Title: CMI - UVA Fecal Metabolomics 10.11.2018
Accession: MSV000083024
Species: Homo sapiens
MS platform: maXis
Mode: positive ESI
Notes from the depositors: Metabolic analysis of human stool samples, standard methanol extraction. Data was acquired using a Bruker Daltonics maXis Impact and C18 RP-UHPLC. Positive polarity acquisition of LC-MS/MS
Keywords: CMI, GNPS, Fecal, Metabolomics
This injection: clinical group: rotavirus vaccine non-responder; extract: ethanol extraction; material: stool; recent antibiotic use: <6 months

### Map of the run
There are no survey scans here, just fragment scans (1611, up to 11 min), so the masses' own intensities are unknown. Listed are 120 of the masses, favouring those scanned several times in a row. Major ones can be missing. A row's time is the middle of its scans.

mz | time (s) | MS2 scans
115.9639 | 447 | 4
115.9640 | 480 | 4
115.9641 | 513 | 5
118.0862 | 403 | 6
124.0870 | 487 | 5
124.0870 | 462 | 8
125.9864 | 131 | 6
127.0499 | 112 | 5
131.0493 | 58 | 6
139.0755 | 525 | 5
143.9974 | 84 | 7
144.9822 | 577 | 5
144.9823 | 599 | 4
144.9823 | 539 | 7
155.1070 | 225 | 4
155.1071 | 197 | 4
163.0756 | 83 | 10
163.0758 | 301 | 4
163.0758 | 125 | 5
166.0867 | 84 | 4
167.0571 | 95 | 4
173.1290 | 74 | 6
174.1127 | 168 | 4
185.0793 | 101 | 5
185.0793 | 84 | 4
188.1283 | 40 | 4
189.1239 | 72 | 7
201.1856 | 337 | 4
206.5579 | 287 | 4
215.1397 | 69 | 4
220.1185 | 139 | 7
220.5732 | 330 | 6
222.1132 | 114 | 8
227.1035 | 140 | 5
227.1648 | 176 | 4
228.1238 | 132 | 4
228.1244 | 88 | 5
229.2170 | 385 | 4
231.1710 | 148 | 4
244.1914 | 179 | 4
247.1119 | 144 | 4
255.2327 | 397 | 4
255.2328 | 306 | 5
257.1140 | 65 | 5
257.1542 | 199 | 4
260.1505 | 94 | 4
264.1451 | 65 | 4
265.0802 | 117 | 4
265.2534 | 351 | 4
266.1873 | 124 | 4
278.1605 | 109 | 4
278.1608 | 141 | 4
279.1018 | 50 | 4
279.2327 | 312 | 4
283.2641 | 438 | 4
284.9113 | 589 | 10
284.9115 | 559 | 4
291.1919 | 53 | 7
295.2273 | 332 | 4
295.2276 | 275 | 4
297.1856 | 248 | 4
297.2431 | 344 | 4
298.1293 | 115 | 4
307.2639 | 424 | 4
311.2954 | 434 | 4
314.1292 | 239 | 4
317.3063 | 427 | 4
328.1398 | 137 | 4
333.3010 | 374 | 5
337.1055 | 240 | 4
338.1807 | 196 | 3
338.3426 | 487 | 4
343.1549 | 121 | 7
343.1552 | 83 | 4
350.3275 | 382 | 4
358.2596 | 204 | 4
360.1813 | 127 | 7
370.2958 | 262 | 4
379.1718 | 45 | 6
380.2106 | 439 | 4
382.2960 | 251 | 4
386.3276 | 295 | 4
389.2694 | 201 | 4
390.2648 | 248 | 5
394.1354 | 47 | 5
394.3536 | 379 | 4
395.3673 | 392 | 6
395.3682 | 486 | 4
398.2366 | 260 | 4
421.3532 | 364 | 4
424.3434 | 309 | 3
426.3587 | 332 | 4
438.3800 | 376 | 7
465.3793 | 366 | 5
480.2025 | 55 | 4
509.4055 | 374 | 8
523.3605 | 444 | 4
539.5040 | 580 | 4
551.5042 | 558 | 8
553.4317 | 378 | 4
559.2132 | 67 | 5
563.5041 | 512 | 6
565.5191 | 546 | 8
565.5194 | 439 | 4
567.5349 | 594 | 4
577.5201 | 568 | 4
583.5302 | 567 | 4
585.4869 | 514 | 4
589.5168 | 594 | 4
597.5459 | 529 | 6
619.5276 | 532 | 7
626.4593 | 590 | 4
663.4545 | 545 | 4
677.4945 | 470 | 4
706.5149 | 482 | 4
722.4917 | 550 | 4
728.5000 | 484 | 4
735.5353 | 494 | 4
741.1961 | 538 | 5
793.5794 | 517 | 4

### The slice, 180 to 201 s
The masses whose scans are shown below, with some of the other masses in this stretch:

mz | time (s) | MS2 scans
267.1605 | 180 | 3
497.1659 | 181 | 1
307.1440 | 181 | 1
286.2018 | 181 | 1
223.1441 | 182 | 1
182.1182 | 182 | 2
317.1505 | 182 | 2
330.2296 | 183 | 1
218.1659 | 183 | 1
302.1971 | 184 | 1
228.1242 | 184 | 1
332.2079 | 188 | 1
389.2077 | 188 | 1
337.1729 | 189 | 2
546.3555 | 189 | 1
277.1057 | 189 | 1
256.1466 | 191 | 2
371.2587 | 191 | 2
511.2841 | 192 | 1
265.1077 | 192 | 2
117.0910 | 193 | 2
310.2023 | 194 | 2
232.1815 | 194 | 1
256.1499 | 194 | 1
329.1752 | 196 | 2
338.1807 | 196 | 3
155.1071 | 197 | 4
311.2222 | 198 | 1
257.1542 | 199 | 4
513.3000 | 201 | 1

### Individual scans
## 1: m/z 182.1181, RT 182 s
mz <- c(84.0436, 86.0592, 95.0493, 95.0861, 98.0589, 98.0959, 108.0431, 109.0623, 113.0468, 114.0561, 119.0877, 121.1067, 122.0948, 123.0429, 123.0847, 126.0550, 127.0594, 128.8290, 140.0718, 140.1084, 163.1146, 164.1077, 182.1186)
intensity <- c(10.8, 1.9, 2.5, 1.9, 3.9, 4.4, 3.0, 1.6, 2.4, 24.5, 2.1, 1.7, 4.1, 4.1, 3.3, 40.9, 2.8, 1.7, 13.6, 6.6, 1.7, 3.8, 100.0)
Ion C10H16NO2+, likely [M+H]+ of C10H15NO2; structure open. This scan alone may not settle the call. (p = 0.75).
Peak formulas, by exact mass:
- 84.0436 = C4H6NO+ loss of C6H10O
- 86.0592 = C4H8NO+ loss of C6H8O
- 95.0493 = C6H7O+ loss of C4H9NO
- 95.0861 = C7H11+ loss of C3H5NO2
- 98.0959 = C6H12N+ loss of C4H4O2
- 126.0550 = C6H8NO2+ loss of C4H8
- 164.1077 = C10H14NO+ loss of H2O
- 182.1186 = C10H16NO2+ precursor

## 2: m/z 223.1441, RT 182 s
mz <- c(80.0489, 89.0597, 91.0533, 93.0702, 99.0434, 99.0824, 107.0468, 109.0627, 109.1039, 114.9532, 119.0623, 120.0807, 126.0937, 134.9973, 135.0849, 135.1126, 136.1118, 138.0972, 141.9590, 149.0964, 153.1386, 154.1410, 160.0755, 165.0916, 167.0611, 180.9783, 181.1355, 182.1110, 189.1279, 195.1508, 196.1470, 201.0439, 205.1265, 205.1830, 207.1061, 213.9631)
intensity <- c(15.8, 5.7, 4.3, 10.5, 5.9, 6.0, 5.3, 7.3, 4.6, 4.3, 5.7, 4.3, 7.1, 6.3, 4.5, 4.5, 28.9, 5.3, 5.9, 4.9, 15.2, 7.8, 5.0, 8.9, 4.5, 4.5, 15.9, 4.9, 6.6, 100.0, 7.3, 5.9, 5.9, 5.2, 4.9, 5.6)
The ion is C12H19N2O2+. This scan alone may not settle the call.

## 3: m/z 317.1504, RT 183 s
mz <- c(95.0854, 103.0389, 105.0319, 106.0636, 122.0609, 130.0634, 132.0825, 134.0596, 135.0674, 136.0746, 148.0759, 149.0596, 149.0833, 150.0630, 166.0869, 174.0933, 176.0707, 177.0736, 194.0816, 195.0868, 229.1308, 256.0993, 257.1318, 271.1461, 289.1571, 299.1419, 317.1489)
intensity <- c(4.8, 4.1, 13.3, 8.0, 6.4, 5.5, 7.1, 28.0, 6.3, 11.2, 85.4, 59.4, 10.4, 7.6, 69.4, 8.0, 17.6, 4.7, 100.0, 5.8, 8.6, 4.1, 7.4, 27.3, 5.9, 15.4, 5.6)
Ion C17H21N2O4+, likely [M+H]+ of C17H20N2O4; structure open. (p = 0.83).
Possible structures for C17H20N2O4 [M+H]+ (probability):
- Cc1c(C=O)[nH]c(Cc2[nH]c(C=O)c(C)c2CCC(=O)O)c1C (in silico) (0.13)
- Cc1c(C=O)[nH]c(Cc2[nH]c(C=O)c(CCC(=O)O)c2C)c1C (in silico) (0.03)
- something else (0.84)
Peak formulas, by exact mass:
- 95.0854 = C7H11+
- 103.0389 = C4H7O3+
- 122.0609 = C7H8NO+ loss of C10H13NO3
- 134.0596 = C8H8NO+ loss of C9H13NO3
- 148.0759 = C9H10NO+ loss of C8H11NO3
- 149.0596 = C9H9O2+ loss of C8H12N2O2
- 149.0833 = C9H11NO+•
- 166.0869 = C9H12NO2+ loss of C8H9NO2
- 176.0707 = C10H10NO2+ loss of C7H11NO2
- 194.0816 = C10H12NO3+ loss of C7H9NO
- 317.1489 = C17H21N2O4+ precursor

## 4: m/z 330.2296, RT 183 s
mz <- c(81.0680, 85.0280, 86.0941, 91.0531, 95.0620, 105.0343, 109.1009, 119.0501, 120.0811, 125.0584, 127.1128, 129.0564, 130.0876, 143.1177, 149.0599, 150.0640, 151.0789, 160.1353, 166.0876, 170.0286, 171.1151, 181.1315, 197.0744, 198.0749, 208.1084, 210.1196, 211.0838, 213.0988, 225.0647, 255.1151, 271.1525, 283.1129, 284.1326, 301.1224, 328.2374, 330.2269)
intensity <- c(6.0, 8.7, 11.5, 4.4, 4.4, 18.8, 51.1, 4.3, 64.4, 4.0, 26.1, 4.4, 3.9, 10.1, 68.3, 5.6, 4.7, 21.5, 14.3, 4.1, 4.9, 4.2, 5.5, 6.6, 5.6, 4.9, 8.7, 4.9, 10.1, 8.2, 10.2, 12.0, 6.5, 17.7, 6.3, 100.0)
Tentative composition C17H32NO5+. This scan alone may not settle the call. (p = 0.76).
Peak formulas, by exact mass:
- 85.0280 = C4H5O2+
- 105.0343 = C7H5O+
- 109.1009 = C8H13+
- 119.0501 = C8H7O+
- 127.1128 = C8H15O+
- 149.0599 = C9H9O2+
- 330.2269 = C17H32NO5+ precursor

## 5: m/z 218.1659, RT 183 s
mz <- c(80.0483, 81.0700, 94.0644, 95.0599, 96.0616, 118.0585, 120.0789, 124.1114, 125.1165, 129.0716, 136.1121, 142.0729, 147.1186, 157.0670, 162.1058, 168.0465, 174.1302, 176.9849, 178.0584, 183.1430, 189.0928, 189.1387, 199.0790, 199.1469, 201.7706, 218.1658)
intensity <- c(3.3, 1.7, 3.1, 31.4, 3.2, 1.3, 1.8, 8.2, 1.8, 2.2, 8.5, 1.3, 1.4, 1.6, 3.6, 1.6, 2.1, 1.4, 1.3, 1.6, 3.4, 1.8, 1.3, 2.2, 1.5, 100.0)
Tentative composition C13H20N3+. (p = 0.55).
Peak formulas, by exact mass:
- 81.0700 = C6H9+ loss of C7H11N3
- 94.0644 = C6H8N+ loss of C7H12N2
- 95.0599 = C5H7N2+ loss of C8H13N
- 124.1114 = C8H14N+ loss of C5H6N2
- 136.1121 = C9H14N+ loss of C4H6N2
- 189.1387 = C12H17N2+ loss of CH3N
- 218.1658 = C13H20N3+ precursor

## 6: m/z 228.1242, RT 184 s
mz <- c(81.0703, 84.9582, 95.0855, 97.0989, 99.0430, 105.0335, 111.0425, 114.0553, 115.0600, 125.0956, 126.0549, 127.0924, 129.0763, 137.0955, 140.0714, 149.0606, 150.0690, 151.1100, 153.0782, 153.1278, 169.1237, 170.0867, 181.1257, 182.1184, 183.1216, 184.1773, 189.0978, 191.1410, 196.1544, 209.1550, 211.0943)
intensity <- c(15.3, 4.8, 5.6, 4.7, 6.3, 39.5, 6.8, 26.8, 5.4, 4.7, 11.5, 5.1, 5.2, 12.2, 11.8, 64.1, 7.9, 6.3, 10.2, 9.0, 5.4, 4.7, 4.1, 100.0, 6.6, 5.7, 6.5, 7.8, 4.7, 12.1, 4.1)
Tentative composition C11H18NO4+. (p = 0.77). Likely class: Carboxylic acids and derivatives.
Peak formulas, by exact mass:
- 81.0703 = C6H9+ loss of C5H9NO4
- 95.0855 = C7H11+ loss of C4H7NO4
- 105.0335 = C7H5O+
- 114.0553 = C5H8NO2+ loss of C6H10O2
- 125.0956 = C8H13O+ loss of C3H5NO3
- 126.0549 = C6H8NO2+ loss of C5H10O2
- 137.0955 = C9H13O+ loss of C2H5NO3
- 140.0714 = C7H10NO2+ loss of C4H8O2
- 149.0606 = C9H9O2+
- 153.0782 = C8H11NO2+•
- 153.1278 = C10H17O+ loss of CHNO3
- 182.1184 = C10H16NO2+ loss of CH2O2

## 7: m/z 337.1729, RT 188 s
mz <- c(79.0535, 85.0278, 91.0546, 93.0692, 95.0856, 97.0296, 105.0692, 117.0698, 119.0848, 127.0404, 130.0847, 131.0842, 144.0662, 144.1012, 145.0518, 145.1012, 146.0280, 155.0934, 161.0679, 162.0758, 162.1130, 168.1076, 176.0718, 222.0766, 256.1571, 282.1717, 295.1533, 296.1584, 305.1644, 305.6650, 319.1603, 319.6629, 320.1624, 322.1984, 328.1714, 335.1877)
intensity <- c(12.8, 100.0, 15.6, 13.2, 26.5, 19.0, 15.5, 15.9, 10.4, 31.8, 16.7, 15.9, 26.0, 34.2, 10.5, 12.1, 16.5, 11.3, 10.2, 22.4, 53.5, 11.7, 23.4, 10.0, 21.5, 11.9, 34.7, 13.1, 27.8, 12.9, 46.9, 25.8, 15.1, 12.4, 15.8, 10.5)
By mass alone: 162.1130 C7H16NO3+, 145.1012 C11H13+, 144.0662 C6H10NO3+, 117.0698 C9H9+, 95.0856 C7H11+, 91.0546 C7H7+, 85.0278 C4H5O2+. Commonly read as 91.0546 (benzyl or tropylium), though other structures fit. Formula candidates: C12H25N4O7+ 0.17.

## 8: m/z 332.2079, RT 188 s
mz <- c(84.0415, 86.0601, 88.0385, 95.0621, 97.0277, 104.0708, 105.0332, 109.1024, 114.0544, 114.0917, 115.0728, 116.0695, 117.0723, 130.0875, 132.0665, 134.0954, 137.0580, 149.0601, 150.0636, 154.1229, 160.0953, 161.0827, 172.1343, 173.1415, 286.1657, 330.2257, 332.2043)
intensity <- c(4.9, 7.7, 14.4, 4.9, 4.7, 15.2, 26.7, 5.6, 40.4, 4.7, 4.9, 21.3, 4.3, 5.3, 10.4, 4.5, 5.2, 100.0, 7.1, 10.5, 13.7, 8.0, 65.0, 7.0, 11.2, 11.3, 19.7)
Mass differences fit C2H6O to 286.1657. By mass alone: 154.1229 C9H16NO+, 114.0544 C5H8NO2+, 104.0708 C4H10NO2+, 86.0601 C4H8NO+.

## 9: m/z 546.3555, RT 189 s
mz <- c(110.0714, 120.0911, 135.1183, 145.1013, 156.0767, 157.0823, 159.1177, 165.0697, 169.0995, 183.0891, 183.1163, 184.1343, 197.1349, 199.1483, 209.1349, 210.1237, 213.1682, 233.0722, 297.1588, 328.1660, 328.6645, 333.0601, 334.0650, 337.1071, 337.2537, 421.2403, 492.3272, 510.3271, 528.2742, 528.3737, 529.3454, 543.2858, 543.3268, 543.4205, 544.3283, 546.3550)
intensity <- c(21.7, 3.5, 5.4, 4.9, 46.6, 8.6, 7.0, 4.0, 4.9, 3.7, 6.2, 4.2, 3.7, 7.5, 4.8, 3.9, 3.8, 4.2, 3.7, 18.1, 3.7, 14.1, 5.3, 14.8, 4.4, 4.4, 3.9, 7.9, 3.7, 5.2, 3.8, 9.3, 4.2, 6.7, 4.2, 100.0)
Tentatively His-CA, CC(CCC(=O)NC(Cc1cnc[nH]1)C(=O)O)C1CCC2C3C(O)CC4CC(O)CCC4(C)C3CC(O)C12C or a related isomer (C30H47N3O6, [M+H]+). (p = 0.58). Likely class: Steroids and steroid derivatives.
Possible structures for C30H47N3O6 [M+H]+ (probability):
- His-CA, CC(CCC(=O)NC(Cc1cnc[nH]1)C(=O)O)C1CCC2C3C(O)CC4CC(O)CCC4(C)C3CC(O)C12C (0.14)
- CC(CCC(=O)c1ncc(CC(N)C(=O)O)[nH]1)C1CCC2C3C(O)CC4CC(O)CCC4(C)C3CC(O)C12C (0.08)
- something else (0.78)
Peak formulas, by exact mass:
- 110.0714 = C5H8N3+
- 145.1013 = C11H13+
- 156.0767 = C6H10N3O2+
- 159.1177 = C12H15+
- 165.0697 = C13H9+
- 183.1163 = C14H15+
- 184.1343 = C10H18NO2+
- 199.1483 = C15H19+
- 210.1237 = C10H16N3O2+
- 233.0722 = C15H9N2O+
- 297.1588 = C18H21N2O2+
- 328.1660 = C18H22N3O3+
- 337.2537 = C24H33O+
- 546.3550 = C30H48N3O6+ precursor

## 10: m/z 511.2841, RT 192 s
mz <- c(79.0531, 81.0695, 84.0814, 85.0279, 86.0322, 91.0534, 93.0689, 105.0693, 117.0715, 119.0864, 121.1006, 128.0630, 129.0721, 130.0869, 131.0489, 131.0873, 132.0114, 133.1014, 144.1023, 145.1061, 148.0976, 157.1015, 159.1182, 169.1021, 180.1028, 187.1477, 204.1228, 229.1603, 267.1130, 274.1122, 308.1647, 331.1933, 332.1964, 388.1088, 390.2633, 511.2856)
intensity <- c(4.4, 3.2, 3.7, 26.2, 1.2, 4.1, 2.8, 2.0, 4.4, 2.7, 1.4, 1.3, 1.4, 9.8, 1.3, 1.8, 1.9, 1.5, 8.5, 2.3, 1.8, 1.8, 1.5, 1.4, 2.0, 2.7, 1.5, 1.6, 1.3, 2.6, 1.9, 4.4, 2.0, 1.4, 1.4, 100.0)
By mass alone: 157.1015 C12H13+, 148.0976 C6H14NO3+, 144.1023 C7H14NO2+, 133.1014 C10H13+, 130.0869 C6H12NO2+, 105.0693 C8H9+, 85.0279 C4H5O2+, 84.0814 C5H10N+, 81.0695 C6H9+.

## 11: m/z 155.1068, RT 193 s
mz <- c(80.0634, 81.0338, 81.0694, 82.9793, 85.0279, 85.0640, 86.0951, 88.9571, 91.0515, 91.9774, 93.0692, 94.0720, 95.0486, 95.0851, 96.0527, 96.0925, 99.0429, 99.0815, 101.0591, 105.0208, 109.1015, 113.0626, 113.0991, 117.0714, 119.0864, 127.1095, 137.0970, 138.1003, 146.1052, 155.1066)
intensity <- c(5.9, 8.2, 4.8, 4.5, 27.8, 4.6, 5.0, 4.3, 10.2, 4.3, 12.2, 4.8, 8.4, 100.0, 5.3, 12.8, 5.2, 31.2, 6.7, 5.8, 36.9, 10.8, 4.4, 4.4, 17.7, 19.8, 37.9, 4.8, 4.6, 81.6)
Ion C9H15O2+, likely [M+H]+ of C9H14O2; structure open. (p = 0.90).
Possible structures for C9H14O2 [M+H]+ (probability):
- 5-pent-1-enyloxolan-2-one, CCCC=CC1CCC(=O)O1 (0.14)
- 5-(3-methylbut-1-enyl)oxolan-2-one, CC(C)C=CC1CCC(=O)O1 (0.04)
- something else (0.82)
Peak formulas, by exact mass:
- 81.0338 = C5H5O+ loss of C4H10O
- 81.0694 = C6H9+ loss of C3H6O2
- 85.0279 = C4H5O2+ loss of C5H10
- 85.0640 = C5H9O+ loss of C4H6O
- 93.0692 = C7H9+ loss of C2H6O2
- 95.0486 = C6H7O+ loss of C3H8O
- 95.0851 = C7H11+ loss of C2H4O2
- 99.0815 = C6H11O+ loss of C3H4O
- 101.0591 = C5H9O2+ loss of C4H6
- 109.1015 = C8H13+ loss of CH2O2
- 119.0864 = C9H11+ loss of 2 H2O
- 137.0970 = C9H13O+ loss of H2O
- 155.1066 = C9H15O2+ precursor

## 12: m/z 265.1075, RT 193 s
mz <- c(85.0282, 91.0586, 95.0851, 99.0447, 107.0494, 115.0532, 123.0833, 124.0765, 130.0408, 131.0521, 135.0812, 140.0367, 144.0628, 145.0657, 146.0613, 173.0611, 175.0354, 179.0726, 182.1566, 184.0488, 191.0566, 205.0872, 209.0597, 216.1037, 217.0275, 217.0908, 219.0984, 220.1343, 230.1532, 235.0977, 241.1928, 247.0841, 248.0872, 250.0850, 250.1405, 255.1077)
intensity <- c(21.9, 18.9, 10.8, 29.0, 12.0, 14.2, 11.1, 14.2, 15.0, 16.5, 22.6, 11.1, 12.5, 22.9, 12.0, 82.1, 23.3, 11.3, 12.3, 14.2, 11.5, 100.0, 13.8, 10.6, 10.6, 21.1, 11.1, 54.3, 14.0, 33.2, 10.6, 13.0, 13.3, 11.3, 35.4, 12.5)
Mass differences fit CH2O to 235.0977. By mass alone: 135.0812 C9H11O+, 124.0765 C7H10NO+, 107.0494 C7H7O+, 99.0447 C5H7O2+, 95.0851 C7H11+, 85.0282 C4H5O2+.

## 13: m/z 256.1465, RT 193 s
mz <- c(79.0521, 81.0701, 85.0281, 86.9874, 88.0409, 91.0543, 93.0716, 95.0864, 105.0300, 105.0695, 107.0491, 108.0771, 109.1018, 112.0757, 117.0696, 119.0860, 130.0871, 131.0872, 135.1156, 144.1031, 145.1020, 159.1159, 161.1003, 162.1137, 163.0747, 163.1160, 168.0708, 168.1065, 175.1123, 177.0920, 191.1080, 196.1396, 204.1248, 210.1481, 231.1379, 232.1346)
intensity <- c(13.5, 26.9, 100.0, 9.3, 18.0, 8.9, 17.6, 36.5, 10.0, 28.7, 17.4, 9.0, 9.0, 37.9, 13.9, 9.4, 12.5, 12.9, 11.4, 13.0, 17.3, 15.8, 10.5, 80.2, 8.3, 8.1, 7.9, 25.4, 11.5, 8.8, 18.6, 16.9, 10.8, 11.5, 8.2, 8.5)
By mass alone: 145.1020 C11H13+, 119.0860 C9H11+, 112.0757 C6H10NO+, 109.1018 C8H13+, 107.0491 C7H7O+, 105.0695 C8H9+, 91.0543 C7H7+, 81.0701 C6H9+.

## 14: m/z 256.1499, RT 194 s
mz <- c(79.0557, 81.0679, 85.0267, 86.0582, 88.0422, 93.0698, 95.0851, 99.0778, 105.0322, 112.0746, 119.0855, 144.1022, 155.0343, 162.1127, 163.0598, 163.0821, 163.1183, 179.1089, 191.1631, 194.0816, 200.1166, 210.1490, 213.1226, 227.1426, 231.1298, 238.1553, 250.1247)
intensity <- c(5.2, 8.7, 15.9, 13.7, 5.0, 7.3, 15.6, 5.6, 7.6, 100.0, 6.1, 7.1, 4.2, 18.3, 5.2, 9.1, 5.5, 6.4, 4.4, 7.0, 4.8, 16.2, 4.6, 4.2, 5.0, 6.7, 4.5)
Not annotated.

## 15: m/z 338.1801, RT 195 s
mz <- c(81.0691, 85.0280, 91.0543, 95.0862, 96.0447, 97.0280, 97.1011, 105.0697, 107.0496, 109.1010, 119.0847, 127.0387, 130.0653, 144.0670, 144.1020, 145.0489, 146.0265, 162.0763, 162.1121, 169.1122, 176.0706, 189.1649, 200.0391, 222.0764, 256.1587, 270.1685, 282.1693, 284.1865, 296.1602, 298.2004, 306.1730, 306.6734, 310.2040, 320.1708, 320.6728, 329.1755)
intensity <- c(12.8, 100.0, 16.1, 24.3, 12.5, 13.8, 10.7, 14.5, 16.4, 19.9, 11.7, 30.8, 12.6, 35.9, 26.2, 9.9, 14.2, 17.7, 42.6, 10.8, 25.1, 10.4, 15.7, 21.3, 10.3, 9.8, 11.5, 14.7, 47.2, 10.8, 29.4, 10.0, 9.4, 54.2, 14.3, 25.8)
By mass alone: 162.0763 C6H12NO4+, 144.1020 C7H14NO2+, 130.0653 C9H8N+, 109.1010 C8H13+, 107.0496 C7H7O+, 105.0697 C8H9+, 97.1011 C7H13+, 96.0447 C5H6NO+, 95.0862 C7H11+, 91.0543 C7H7+, 85.0280 C4H5O2+. Commonly read as 91.0543 (benzyl or tropylium), though other structures fit.

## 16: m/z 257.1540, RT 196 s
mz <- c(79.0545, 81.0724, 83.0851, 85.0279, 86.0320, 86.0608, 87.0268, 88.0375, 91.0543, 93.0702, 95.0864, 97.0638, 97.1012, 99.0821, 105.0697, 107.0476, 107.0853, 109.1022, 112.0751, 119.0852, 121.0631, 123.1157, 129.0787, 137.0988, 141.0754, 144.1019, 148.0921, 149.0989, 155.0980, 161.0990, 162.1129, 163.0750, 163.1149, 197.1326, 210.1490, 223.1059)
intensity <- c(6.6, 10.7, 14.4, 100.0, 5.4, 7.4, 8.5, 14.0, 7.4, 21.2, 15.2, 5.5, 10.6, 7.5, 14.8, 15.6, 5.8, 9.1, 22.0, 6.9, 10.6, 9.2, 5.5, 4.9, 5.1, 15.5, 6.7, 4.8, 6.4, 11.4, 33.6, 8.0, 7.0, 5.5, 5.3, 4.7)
Tentative composition C17H21O2+. This scan alone may not settle the call. (p = 0.79).
Peak formulas, by exact mass:
- 79.0545 = C6H7+ loss of C11H14O2
- 83.0851 = C6H11+ loss of C11H10O2
- 85.0279 = C4H5O2+ loss of C13H16
- 91.0543 = C7H7+ loss of C10H14O2
- 93.0702 = C7H9+ loss of C10H12O2
- 95.0864 = C7H11+ loss of C10H10O2
- 97.1012 = C7H13+ loss of C10H8O2
- 105.0697 = C8H9+ loss of C9H12O2
- 107.0853 = C8H11+ loss of C9H10O2
- 109.1022 = C8H13+ loss of C9H8O2
- 119.0852 = C9H11+ loss of C8H10O2
- 163.0750 = C10H11O2+ loss of C7H10
- 197.1326 = C15H17+ loss of C2H4O2

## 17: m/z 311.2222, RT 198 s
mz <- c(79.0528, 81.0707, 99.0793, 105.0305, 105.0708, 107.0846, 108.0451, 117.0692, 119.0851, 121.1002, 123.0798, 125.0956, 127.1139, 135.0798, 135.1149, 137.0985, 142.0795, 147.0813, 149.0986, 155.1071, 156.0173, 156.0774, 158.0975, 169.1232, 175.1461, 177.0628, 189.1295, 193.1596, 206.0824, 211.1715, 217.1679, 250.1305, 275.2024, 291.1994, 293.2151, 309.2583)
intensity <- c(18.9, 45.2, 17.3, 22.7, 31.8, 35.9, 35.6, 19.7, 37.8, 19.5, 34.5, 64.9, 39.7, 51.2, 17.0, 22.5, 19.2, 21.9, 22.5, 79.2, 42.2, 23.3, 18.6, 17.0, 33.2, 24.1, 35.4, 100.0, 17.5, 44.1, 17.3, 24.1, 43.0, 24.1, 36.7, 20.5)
The ion is C18H31O4+.

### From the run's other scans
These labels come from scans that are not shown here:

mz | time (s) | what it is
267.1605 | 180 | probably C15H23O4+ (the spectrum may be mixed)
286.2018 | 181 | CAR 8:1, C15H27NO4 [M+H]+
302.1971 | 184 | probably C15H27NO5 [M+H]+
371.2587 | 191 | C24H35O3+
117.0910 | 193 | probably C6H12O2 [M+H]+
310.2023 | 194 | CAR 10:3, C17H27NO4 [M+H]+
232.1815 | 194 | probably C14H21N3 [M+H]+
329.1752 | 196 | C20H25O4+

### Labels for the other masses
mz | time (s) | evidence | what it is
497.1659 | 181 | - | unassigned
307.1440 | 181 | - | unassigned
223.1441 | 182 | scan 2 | probably C12H19N2O2+
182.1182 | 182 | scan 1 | probably C10H15NO2 [M+H]+
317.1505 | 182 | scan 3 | probably C17H20N2O4 [M+H]+
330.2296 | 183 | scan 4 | tentatively C17H32NO5+
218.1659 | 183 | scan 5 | tentatively C13H20N3+
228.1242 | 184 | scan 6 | tentatively C11H18NO4+
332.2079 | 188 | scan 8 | unassigned
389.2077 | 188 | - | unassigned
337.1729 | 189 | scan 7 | unassigned
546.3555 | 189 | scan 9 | tentatively His-CA or an isomer, C30H47N3O6 [M+H]+
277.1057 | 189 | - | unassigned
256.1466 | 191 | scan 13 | unassigned
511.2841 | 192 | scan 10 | unassigned
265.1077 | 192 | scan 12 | unassigned
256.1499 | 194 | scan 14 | unassigned
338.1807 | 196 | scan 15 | unassigned
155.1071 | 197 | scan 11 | probably C9H14O2 [M+H]+
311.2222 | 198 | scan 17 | probably C18H31O4+
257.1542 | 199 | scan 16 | tentatively C17H21O2+
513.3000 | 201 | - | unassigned